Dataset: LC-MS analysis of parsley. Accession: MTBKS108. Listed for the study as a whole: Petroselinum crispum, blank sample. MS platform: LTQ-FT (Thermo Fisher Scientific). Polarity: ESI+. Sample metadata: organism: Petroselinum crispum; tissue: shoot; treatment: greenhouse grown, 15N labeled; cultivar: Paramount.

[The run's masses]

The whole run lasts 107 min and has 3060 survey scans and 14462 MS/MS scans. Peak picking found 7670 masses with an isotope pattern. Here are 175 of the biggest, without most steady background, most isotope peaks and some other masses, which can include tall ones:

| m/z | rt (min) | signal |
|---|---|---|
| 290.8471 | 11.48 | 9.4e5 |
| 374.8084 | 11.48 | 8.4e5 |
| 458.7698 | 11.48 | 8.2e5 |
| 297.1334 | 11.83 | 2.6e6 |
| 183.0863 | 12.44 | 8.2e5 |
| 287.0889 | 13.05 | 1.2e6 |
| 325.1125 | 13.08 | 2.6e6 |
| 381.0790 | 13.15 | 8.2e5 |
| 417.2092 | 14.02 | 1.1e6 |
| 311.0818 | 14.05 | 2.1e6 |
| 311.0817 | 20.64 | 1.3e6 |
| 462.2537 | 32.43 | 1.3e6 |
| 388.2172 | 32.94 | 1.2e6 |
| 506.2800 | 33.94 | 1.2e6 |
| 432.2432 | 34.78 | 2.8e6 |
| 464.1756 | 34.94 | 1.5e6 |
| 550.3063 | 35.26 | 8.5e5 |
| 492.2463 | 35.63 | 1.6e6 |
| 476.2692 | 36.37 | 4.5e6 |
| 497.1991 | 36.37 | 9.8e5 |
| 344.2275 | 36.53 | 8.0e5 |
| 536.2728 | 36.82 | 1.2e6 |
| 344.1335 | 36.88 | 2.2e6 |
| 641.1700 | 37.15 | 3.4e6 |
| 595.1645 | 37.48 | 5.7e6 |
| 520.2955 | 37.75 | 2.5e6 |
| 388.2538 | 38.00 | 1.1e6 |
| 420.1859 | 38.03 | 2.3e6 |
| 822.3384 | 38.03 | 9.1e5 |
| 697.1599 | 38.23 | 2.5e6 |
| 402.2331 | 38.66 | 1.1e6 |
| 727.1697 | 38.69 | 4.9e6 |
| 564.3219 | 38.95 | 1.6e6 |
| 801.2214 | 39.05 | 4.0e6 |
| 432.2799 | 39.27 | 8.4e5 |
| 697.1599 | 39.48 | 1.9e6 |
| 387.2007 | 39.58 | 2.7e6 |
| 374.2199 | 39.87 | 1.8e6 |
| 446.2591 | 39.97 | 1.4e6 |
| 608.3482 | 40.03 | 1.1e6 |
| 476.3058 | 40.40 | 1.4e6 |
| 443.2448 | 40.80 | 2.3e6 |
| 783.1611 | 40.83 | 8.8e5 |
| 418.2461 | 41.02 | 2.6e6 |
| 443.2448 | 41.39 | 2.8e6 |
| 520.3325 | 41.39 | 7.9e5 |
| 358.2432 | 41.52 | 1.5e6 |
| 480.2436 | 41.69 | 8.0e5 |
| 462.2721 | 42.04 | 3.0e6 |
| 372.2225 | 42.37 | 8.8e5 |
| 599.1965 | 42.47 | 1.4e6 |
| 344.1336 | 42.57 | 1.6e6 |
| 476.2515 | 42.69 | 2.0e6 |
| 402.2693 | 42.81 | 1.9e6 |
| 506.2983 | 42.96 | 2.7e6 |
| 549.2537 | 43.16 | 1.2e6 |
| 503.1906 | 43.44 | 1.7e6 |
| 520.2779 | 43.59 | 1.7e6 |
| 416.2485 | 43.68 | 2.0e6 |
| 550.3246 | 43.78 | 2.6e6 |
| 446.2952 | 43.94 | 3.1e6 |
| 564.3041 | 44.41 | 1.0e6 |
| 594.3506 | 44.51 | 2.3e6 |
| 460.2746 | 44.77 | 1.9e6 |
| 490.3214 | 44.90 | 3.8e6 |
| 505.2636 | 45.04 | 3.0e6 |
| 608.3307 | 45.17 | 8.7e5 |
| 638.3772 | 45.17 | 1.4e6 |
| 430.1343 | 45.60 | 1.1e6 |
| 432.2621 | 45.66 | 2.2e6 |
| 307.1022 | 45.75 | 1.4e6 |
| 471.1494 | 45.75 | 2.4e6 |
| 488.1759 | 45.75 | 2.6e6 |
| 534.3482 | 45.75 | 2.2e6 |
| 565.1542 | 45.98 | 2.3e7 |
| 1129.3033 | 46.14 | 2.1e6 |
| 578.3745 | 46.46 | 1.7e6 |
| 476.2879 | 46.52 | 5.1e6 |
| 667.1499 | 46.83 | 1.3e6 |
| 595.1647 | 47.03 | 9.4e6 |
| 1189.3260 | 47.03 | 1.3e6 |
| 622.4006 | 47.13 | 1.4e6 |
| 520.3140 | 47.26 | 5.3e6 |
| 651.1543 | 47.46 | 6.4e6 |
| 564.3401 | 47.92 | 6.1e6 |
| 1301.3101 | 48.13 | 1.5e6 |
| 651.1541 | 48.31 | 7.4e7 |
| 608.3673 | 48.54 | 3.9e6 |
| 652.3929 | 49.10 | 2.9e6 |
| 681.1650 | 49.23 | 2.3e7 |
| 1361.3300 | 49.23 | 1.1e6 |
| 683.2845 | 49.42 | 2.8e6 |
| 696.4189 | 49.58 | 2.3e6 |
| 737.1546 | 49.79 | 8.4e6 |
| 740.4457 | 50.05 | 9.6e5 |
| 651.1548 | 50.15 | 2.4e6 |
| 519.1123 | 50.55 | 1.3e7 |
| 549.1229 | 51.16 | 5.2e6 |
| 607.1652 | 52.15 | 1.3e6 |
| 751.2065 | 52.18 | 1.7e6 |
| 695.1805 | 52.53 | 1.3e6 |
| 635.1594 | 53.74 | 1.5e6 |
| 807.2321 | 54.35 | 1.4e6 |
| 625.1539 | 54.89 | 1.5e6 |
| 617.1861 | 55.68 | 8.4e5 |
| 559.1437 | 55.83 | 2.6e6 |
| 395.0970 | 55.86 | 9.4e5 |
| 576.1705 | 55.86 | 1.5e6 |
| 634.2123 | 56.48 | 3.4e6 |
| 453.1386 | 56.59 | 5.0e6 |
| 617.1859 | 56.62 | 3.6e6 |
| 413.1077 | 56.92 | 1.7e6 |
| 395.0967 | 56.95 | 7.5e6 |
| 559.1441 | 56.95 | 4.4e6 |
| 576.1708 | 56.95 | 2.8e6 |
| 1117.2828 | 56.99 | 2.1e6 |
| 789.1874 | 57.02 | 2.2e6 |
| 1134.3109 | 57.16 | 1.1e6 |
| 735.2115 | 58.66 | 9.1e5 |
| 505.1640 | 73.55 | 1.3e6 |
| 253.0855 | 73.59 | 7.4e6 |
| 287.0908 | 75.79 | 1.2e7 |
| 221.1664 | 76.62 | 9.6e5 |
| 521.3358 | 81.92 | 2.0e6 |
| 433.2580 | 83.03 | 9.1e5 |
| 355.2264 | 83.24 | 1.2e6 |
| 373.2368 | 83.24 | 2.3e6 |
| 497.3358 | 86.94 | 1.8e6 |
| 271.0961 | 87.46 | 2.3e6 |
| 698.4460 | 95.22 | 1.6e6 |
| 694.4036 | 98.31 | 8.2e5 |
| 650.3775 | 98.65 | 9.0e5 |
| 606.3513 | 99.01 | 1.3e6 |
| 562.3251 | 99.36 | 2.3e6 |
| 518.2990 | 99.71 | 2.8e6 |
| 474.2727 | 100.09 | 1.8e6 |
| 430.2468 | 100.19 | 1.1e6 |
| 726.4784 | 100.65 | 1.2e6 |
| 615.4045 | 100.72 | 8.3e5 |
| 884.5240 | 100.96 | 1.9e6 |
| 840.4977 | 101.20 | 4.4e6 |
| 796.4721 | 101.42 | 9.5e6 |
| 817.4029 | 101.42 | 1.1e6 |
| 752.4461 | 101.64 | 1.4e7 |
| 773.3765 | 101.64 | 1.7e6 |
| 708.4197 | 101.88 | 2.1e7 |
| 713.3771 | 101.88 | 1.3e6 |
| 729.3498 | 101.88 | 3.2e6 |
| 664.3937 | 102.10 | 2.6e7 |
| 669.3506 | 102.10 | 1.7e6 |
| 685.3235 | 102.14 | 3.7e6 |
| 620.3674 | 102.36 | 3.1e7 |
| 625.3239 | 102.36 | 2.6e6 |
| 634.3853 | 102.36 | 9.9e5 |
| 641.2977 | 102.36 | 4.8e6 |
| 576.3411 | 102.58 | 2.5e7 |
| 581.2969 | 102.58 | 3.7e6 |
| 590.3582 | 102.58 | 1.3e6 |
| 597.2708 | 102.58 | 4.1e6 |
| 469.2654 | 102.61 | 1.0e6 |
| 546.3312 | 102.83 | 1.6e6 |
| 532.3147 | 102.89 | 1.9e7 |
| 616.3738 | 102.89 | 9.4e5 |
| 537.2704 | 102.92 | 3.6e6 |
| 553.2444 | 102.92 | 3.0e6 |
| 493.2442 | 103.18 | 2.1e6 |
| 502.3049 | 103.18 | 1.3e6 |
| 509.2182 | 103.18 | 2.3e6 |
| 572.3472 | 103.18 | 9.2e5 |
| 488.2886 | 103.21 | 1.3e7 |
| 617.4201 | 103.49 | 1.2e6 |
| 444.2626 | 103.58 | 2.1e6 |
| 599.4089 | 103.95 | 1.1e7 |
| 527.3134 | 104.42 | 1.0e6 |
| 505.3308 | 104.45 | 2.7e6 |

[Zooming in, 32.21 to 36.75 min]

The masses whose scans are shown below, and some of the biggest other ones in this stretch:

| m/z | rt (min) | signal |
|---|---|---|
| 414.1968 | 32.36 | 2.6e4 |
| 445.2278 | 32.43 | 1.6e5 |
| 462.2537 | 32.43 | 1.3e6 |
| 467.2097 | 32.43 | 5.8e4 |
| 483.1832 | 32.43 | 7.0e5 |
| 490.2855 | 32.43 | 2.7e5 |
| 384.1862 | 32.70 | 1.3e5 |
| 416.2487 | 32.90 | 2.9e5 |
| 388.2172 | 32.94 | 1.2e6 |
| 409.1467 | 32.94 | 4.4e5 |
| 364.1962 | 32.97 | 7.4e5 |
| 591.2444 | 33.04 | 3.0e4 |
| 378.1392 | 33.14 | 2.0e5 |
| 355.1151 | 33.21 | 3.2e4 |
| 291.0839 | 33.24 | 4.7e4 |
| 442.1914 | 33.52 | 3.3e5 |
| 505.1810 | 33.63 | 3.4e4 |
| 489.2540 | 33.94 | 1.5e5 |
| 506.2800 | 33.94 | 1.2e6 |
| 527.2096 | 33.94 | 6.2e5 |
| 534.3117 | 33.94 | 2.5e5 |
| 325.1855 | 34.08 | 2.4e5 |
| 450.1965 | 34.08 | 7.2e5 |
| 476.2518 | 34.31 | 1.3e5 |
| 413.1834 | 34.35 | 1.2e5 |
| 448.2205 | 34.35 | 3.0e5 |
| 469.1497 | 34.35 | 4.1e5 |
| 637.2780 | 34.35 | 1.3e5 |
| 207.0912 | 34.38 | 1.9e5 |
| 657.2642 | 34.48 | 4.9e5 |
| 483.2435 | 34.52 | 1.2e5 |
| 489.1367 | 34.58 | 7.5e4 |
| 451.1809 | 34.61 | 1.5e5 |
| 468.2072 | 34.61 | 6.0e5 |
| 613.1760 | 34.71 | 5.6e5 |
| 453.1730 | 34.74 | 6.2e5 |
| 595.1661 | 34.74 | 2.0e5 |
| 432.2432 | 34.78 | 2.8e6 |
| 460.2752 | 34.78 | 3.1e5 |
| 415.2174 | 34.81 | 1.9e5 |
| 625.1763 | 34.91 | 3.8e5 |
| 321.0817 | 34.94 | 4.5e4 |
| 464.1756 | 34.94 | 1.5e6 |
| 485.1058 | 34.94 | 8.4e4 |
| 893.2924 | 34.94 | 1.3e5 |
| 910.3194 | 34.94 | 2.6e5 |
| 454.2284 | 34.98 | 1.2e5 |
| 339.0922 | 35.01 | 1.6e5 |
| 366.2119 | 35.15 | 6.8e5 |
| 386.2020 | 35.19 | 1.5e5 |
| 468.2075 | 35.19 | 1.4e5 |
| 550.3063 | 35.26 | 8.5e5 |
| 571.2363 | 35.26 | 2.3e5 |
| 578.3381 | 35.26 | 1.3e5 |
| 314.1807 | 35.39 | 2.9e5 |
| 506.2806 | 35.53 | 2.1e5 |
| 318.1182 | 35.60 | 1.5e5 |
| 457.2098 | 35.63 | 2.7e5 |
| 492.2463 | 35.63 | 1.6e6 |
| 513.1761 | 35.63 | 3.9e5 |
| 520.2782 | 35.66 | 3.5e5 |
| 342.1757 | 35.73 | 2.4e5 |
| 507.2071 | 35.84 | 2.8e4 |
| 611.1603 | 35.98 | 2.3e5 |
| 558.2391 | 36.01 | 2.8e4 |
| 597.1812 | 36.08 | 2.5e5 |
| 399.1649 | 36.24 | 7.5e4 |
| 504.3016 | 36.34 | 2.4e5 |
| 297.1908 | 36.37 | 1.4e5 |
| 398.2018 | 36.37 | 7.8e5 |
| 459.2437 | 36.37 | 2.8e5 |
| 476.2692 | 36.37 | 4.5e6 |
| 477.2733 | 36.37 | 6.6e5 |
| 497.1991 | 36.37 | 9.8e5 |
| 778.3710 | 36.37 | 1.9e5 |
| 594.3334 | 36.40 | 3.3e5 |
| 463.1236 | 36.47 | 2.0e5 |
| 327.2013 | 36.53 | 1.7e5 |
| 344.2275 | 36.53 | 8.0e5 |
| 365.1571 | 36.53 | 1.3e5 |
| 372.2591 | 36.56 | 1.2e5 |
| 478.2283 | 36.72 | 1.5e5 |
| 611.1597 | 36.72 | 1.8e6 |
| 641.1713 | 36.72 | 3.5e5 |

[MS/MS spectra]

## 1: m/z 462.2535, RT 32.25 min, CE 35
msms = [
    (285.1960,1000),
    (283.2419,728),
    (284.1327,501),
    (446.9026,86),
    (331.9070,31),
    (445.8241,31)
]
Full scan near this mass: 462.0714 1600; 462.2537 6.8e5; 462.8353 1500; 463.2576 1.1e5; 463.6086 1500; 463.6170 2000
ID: No confident match or formula.

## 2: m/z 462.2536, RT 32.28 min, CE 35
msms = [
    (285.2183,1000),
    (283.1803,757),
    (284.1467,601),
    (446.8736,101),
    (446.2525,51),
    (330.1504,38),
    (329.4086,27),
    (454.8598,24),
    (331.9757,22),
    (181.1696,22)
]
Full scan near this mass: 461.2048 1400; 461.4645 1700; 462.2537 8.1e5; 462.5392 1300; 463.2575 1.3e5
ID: Unknown.

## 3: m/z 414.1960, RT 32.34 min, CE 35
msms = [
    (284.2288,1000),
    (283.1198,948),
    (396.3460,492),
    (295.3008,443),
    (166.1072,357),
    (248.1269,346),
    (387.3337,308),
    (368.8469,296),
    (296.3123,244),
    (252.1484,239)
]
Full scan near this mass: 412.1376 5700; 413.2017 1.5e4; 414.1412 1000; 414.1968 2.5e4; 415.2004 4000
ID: No confident match or formula.

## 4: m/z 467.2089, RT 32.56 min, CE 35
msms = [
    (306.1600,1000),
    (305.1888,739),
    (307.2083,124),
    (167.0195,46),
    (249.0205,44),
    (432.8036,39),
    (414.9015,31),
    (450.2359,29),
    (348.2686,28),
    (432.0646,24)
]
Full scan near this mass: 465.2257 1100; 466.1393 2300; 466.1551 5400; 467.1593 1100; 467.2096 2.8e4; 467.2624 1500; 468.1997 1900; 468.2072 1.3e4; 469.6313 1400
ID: Formula candidates: C23H32N4NaO3S+ 0.13.

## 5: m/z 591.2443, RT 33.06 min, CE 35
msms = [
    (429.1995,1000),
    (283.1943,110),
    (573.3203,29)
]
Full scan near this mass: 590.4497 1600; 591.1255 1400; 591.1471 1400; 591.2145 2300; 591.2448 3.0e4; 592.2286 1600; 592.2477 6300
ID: Formula candidates: C24H40N4O11P+ 0.18.

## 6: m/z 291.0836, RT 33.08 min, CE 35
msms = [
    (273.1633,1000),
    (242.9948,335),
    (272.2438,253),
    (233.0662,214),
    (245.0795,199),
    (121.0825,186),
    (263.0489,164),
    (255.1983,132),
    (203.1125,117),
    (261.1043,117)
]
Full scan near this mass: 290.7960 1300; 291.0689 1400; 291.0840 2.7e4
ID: Losses from the precursor: CH2O2 to 245.0795.

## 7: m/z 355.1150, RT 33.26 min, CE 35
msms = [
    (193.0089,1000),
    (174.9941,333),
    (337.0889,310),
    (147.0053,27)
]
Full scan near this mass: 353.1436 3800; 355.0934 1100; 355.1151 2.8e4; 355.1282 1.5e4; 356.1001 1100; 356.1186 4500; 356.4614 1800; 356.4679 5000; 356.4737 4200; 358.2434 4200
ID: Ion formula probably C18H20NaO6+. This scan alone may not settle the call.

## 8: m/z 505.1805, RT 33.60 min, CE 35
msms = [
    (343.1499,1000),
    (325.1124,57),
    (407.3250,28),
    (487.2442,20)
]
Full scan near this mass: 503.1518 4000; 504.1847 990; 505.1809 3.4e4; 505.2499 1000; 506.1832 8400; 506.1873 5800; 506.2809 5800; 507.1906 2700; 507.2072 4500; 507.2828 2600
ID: Formula candidates: C24H29N2O10+ 0.10.

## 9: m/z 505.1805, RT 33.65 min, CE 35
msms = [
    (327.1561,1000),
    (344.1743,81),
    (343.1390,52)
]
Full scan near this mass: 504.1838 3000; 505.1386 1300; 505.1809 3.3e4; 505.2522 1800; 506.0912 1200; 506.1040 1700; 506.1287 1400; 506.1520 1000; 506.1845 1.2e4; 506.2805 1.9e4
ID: No confident match or formula.

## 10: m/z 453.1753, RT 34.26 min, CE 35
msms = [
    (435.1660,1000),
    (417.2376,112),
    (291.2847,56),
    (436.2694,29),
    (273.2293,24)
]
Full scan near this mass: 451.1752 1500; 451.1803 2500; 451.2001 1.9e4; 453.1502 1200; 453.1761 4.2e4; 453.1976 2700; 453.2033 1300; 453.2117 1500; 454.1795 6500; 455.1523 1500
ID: Losses from the precursor: H2O to 435.1660. Formula candidates: C22H29O10+ 0.86. If right, neutral C22H28O10, [M+H]+.

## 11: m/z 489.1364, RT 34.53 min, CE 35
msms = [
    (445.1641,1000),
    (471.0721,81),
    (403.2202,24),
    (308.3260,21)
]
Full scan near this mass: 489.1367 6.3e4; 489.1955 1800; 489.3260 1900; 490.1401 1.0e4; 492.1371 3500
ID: Formula candidates: C28H25O6S+ 0.27.

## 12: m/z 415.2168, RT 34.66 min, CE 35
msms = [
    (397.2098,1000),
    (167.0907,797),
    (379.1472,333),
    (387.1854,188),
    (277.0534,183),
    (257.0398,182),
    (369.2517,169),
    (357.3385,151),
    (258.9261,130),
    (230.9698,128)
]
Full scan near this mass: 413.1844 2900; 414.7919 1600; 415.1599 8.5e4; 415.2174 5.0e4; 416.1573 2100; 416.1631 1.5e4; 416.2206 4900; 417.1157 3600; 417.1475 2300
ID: No annotation. The spectrum may be mixed.

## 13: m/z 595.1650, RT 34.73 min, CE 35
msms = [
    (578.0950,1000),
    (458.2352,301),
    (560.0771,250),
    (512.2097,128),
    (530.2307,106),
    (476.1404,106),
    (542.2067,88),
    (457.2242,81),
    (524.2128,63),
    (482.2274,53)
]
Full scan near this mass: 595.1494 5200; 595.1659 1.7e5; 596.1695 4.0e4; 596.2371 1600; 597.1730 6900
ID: Composition C27H31O15+; not identified further. This scan alone may not settle the call. Much of the strong signal is not assigned to this ion.

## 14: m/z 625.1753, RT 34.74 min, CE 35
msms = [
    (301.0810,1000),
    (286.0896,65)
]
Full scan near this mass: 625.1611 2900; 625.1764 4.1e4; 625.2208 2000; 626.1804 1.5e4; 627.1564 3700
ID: Ion formula probably C28H33O16+. This scan alone may not settle the call. Much of the strong signal is not assigned to this ion.

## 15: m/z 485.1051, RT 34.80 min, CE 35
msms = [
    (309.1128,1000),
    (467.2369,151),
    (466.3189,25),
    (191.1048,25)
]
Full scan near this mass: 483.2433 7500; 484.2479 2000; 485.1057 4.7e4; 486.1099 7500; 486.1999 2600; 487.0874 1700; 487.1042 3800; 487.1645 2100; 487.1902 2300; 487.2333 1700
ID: Ion formula probably C22H22NaO11+. Estimated probability 0.58.
Peak formulas, by exact mass: 309.1128 = C19H17O4+ (C3H5NaO7 lost)
Possible structures for C22H22O11 [M+Na]+ (probability): Tectoridin, COc1c(OC2OC(CO)C(O)C(O)C2O)cc2occ(-c3ccc(O)cc3)c(=O)c2c1O, p=12%; other, p=88%

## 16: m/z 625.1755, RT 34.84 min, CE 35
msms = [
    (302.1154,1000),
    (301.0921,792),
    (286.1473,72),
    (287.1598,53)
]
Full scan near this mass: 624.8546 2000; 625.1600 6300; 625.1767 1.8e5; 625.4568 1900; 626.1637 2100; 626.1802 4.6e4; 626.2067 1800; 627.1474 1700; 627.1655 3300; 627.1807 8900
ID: Ion formula probably C28H33O16+. This scan alone may not settle the call. Estimated probability 0.70.
Peak formulas, by exact mass: 301.0921 = C13H17O8+; 302.1154 = C17H18O5+•

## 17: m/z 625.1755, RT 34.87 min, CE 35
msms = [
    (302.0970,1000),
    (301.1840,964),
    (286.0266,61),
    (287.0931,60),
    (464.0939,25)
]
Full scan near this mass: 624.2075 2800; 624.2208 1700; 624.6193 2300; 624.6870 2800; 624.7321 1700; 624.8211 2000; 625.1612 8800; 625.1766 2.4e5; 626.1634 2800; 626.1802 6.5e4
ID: Ion formula probably C28H33O16+. This scan alone may not settle the call.

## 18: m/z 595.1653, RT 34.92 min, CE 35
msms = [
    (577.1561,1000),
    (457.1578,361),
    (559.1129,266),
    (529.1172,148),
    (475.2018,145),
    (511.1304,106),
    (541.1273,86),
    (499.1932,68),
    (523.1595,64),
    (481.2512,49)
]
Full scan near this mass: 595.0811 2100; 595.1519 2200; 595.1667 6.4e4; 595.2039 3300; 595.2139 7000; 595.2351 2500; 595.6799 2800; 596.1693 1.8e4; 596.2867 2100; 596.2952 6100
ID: Composition C27H31O15+; not identified further. Estimated probability 0.93. Class: Flavonoids.
Peak formulas, by exact mass: 529.1172 = C22H25O15+ (C5H6 lost); 577.1561 = C27H29O14+ (H2O lost)

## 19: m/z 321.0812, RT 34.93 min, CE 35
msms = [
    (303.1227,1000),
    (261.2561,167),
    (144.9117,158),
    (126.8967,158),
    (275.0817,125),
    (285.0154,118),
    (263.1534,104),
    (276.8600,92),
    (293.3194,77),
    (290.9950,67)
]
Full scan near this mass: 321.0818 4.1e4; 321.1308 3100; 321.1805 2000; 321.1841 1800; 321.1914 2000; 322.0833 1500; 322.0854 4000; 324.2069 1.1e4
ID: Ion formula probably C12H17O10+. Another ion of the same compound would help confirm this. Much of the strong signal is not assigned to this ion.

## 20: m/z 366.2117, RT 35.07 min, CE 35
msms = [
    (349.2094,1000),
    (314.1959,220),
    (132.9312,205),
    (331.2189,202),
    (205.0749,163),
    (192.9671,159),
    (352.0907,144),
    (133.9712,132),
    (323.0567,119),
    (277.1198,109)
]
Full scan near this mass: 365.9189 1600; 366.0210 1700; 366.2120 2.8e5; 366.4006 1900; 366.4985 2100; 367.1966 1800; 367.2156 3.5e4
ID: Ion formula probably C16H32NO8+.

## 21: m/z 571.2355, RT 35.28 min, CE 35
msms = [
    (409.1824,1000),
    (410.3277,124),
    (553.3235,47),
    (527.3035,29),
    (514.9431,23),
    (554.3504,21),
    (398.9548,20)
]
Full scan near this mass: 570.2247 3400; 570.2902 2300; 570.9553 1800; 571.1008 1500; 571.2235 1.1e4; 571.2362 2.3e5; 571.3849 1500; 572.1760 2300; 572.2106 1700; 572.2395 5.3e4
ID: Losses from the precursor: C6H10O5 to 409.1824. Formula candidates: C31H39O8S+ 0.14; C25H40NaO13+ 0.10.

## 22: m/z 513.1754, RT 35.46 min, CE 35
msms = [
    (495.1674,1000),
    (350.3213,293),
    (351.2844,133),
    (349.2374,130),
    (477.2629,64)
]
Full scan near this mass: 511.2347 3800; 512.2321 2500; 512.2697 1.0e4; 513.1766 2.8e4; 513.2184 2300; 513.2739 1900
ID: Formula candidates: C22H34NaO10S+ 0.36.

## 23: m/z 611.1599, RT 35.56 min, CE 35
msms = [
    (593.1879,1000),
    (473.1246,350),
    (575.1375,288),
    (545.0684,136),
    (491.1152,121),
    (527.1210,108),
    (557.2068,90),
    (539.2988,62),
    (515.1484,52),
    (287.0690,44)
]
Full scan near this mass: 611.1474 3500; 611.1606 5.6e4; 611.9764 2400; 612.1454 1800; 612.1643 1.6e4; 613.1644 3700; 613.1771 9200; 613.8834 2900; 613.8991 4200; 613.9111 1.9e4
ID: Ion formula probably C27H31O16+. Much of the strong signal is not assigned to this ion.

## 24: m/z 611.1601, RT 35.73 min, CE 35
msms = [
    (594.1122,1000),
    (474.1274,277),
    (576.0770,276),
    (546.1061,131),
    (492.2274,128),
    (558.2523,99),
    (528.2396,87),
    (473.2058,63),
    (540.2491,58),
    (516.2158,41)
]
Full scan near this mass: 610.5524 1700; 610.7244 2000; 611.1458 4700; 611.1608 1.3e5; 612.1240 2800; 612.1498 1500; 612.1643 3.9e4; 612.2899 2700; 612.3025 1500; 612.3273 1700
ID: Ion formula probably C27H31O16+. This scan alone may not settle the call. Much of the strong signal is not assigned to this ion.

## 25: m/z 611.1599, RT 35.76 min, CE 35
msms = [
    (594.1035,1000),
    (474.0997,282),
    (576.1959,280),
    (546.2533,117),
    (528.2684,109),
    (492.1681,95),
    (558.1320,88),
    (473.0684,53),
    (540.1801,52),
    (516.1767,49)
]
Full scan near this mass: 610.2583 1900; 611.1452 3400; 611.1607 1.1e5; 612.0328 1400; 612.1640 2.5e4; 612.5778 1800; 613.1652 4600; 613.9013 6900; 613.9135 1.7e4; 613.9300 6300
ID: Ion formula probably C27H31O16+. This scan alone may not settle the call. Much of the strong signal is not assigned to this ion.

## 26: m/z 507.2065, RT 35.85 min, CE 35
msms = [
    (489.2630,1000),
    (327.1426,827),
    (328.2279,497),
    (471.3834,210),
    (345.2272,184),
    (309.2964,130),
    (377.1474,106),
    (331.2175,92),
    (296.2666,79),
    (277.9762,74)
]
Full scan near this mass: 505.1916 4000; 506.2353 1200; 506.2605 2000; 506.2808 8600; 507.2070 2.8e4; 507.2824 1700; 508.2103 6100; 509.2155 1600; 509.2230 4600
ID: Ion formula probably C22H35O13+. Much of the strong signal is not assigned to this ion.

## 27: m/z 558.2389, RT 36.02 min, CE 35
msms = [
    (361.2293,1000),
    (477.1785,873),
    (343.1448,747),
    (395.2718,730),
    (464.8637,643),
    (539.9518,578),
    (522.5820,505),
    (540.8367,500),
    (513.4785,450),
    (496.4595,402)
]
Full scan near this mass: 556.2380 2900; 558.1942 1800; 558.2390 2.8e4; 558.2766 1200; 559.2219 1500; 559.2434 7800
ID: Formula candidates: C26H42NO8P2+ 0.11.

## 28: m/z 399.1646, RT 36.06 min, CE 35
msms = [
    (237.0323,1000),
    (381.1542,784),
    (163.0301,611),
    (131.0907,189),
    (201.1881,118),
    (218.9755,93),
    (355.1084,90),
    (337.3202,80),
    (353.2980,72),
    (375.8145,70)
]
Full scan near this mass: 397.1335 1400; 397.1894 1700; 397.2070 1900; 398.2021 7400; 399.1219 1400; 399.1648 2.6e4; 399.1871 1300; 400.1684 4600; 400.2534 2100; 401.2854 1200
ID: Losses from the precursor: H2O to 381.1542.

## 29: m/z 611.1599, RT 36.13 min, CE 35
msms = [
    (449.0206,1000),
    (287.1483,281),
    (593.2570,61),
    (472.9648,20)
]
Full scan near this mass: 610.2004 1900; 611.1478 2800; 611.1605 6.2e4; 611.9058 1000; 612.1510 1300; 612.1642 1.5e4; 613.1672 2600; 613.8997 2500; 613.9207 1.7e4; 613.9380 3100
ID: Ion formula probably C27H31O16+. Estimated probability 0.82.
Peak formulas, by exact mass: 287.1483 = C14H23O6+; 449.0206 = C15H13O16+ (C12H18 lost)

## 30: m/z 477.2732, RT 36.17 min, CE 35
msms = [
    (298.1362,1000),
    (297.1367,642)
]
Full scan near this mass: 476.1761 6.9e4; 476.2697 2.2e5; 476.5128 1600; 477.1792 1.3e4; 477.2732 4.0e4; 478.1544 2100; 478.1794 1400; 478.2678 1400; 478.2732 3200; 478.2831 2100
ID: Formula candidates: C29H37N2O4+ 0.10.

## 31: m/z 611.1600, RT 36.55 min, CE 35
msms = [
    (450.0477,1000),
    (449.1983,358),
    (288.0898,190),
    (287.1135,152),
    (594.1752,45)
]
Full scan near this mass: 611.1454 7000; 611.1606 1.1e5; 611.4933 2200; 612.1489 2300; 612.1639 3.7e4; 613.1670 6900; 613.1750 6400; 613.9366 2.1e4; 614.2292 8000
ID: Composition C27H31O16+; not identified further. This scan alone may not settle the call. Much of the strong signal is not assigned to this ion.

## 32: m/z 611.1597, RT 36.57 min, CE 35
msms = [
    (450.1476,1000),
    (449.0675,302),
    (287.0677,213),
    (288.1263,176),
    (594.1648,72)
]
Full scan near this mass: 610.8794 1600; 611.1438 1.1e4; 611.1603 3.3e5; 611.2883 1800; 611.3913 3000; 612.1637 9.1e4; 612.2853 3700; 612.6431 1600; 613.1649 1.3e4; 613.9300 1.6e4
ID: Composition C27H31O16+; not identified further. This scan alone may not settle the call.

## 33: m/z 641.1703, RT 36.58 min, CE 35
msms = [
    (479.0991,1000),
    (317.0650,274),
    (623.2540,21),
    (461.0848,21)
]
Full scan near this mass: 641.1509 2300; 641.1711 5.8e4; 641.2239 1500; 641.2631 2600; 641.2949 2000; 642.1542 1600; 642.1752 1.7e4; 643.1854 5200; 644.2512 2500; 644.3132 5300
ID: Ion formula probably C28H33O17+. This scan alone may not settle the call. Estimated probability 0.89.
Peak formulas, by exact mass: 317.0650 = C16H13O7+; 479.0991 = C25H19O10+
Possible structures for C28H33O17 [M]+ (probability): Petunidin 3,5-O-diglucoside, COc1cc(-c2[o+]c3cc(O)cc(OC4OC(CO)C(O)C(O)C4O)c3cc2OC2OC(CO)C(O)C(O)C2O)cc(O)c1O, p=24%; COc1cc(-c2[o+]c3cc(OC4OC(CO)C(O)C(O)C4O)cc(O)c3cc2OC2OC(CO)C(O)C(O)C2O)cc(O)c1O, p=4%; other, p=72%

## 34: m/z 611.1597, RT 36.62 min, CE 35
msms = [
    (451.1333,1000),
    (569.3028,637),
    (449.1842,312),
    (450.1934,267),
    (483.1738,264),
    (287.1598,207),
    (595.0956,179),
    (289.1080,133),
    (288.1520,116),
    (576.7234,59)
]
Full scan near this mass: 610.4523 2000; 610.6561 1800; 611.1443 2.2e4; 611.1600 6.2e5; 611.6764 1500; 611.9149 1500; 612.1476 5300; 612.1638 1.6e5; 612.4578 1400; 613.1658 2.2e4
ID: Composition C27H31O16+; not identified further. This scan alone may not settle the call.

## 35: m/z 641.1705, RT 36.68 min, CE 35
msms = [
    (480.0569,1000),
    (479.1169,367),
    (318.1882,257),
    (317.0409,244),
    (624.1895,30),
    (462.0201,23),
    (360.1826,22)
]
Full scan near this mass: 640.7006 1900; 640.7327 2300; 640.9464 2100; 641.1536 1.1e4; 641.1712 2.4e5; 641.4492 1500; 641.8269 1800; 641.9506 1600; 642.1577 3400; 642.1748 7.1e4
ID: Ion formula probably C28H33O17+. This scan alone may not settle the call.

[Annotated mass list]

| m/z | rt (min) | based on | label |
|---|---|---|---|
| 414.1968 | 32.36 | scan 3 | no label |
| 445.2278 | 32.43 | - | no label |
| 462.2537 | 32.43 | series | likely a PEG-type polymer or detergent, one of a series 44.026 Da apart in neutral mass |
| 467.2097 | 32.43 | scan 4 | no label |
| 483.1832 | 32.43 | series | likely a PEG-type polymer or detergent, one of a series 44.026 Da apart in neutral mass |
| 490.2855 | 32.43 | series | likely a PEG-type polymer or detergent, one of a series 44.026 Da apart in neutral mass |
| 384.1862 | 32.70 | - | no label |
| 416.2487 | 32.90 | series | likely a PEG-type polymer or detergent, one of a series 44.026 Da apart in neutral mass |
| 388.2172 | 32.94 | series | likely a PEG-type polymer or detergent, one of a series 44.026 Da apart in neutral mass |
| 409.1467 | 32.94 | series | likely a PEG-type polymer or detergent, one of a series 44.026 Da apart in neutral mass |
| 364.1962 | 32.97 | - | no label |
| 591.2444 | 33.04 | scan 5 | no label |
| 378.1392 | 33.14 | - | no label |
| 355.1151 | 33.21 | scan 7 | tentatively C18H20NaO6+ |
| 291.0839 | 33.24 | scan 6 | no label |
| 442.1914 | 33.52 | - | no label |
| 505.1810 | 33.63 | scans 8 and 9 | no label |
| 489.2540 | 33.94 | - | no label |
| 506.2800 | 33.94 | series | likely a PEG-type polymer or detergent, one of a series 44.026 Da apart in neutral mass |
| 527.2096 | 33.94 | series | likely a PEG-type polymer or detergent, one of a series 44.026 Da apart in neutral mass |
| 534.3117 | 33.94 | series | likely a PEG-type polymer or detergent, one of a series 44.026 Da apart in neutral mass |
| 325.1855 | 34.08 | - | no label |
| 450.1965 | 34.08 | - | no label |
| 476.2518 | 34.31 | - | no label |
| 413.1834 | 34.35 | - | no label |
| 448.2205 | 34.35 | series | likely a PEG-type polymer or detergent, one of a series 44.026 Da apart in neutral mass |
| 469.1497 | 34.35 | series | likely a PEG-type polymer or detergent, one of a series 44.026 Da apart in neutral mass |
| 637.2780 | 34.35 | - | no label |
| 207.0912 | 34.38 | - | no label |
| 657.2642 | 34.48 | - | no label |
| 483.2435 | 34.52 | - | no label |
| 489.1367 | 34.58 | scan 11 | no label |
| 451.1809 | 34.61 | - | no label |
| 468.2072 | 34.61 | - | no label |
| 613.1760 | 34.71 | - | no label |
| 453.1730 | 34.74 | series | likely a PEG-type polymer or detergent, one of a series 44.026 Da apart in neutral mass |
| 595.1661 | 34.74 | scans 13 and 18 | probably C27H31O15+ (the spectrum may be mixed) |
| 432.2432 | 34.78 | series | likely a PEG-type polymer or detergent, one of a series 44.026 Da apart in neutral mass |
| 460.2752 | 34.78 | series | likely a PEG-type polymer or detergent, one of a series 44.026 Da apart in neutral mass |
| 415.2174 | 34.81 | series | likely a PEG-type polymer or detergent, one of a series 44.026 Da apart in neutral mass |
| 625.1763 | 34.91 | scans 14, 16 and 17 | tentatively C28H33O16+ (the spectrum may be mixed) |
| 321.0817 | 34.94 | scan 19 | tentatively C12H17O10+ (the spectrum may be mixed) |
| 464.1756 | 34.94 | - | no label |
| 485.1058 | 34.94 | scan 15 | tentatively C22H22NaO11+ |
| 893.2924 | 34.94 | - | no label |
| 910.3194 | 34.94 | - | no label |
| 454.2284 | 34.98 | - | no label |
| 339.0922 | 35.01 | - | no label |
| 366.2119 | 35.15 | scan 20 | tentatively C16H32NO8+ |
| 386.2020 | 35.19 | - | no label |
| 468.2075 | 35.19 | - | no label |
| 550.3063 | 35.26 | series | likely a PEG-type polymer or detergent, one of a series 44.026 Da apart in neutral mass |
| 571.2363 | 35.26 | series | likely a PEG-type polymer or detergent, one of a series 44.026 Da apart in neutral mass |
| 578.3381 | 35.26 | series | likely a PEG-type polymer or detergent, one of a series 44.026 Da apart in neutral mass |
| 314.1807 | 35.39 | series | likely a PEG-type polymer or detergent, one of a series 44.026 Da apart in neutral mass |
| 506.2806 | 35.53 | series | likely a PEG-type polymer or detergent, one of a series 44.026 Da apart in neutral mass |
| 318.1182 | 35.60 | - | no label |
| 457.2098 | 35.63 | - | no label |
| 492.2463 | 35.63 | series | likely a PEG-type polymer or detergent, one of a series 44.026 Da apart in neutral mass |
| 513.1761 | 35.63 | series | likely a PEG-type polymer or detergent, one of a series 44.026 Da apart in neutral mass |
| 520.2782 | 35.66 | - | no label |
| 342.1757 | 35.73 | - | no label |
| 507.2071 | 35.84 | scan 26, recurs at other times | tentatively C22H35O13+ (the spectrum may be mixed) (perhaps background, or a peak's tail) |
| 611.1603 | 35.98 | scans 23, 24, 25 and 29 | tentatively C27H31O16+ (the spectrum may be mixed) |
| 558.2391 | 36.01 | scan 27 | no label |
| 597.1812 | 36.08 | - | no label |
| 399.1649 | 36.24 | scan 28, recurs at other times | no label (perhaps background, or a peak's tail) |
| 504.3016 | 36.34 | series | likely a PEG-type polymer or detergent, one of a series 44.026 Da apart in neutral mass |
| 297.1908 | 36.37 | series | likely a PEG-type polymer or detergent, one of a series 44.026 Da apart in neutral mass |
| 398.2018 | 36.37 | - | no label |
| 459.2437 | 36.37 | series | likely a PEG-type polymer or detergent, one of a series 44.026 Da apart in neutral mass |
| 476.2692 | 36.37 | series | likely a PEG-type polymer or detergent, one of a series 44.026 Da apart in neutral mass |
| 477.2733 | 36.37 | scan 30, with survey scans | probably an isotope peak of 476.2692 |
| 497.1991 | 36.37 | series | likely a PEG-type polymer or detergent, one of a series 44.026 Da apart in neutral mass |
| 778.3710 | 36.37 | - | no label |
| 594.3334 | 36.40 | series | likely a PEG-type polymer or detergent, one of a series 44.026 Da apart in neutral mass |
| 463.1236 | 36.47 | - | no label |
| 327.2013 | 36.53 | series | likely a PEG-type polymer or detergent, one of a series 44.026 Da apart in neutral mass |
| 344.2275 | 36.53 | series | likely a PEG-type polymer or detergent, one of a series 44.026 Da apart in neutral mass |
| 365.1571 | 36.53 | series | likely a PEG-type polymer or detergent, one of a series 44.026 Da apart in neutral mass |
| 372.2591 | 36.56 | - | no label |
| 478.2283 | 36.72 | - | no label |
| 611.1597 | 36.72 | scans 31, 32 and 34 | probably C27H31O16+ (the spectrum may be mixed) |
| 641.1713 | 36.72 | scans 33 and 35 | tentatively C28H33O17+ |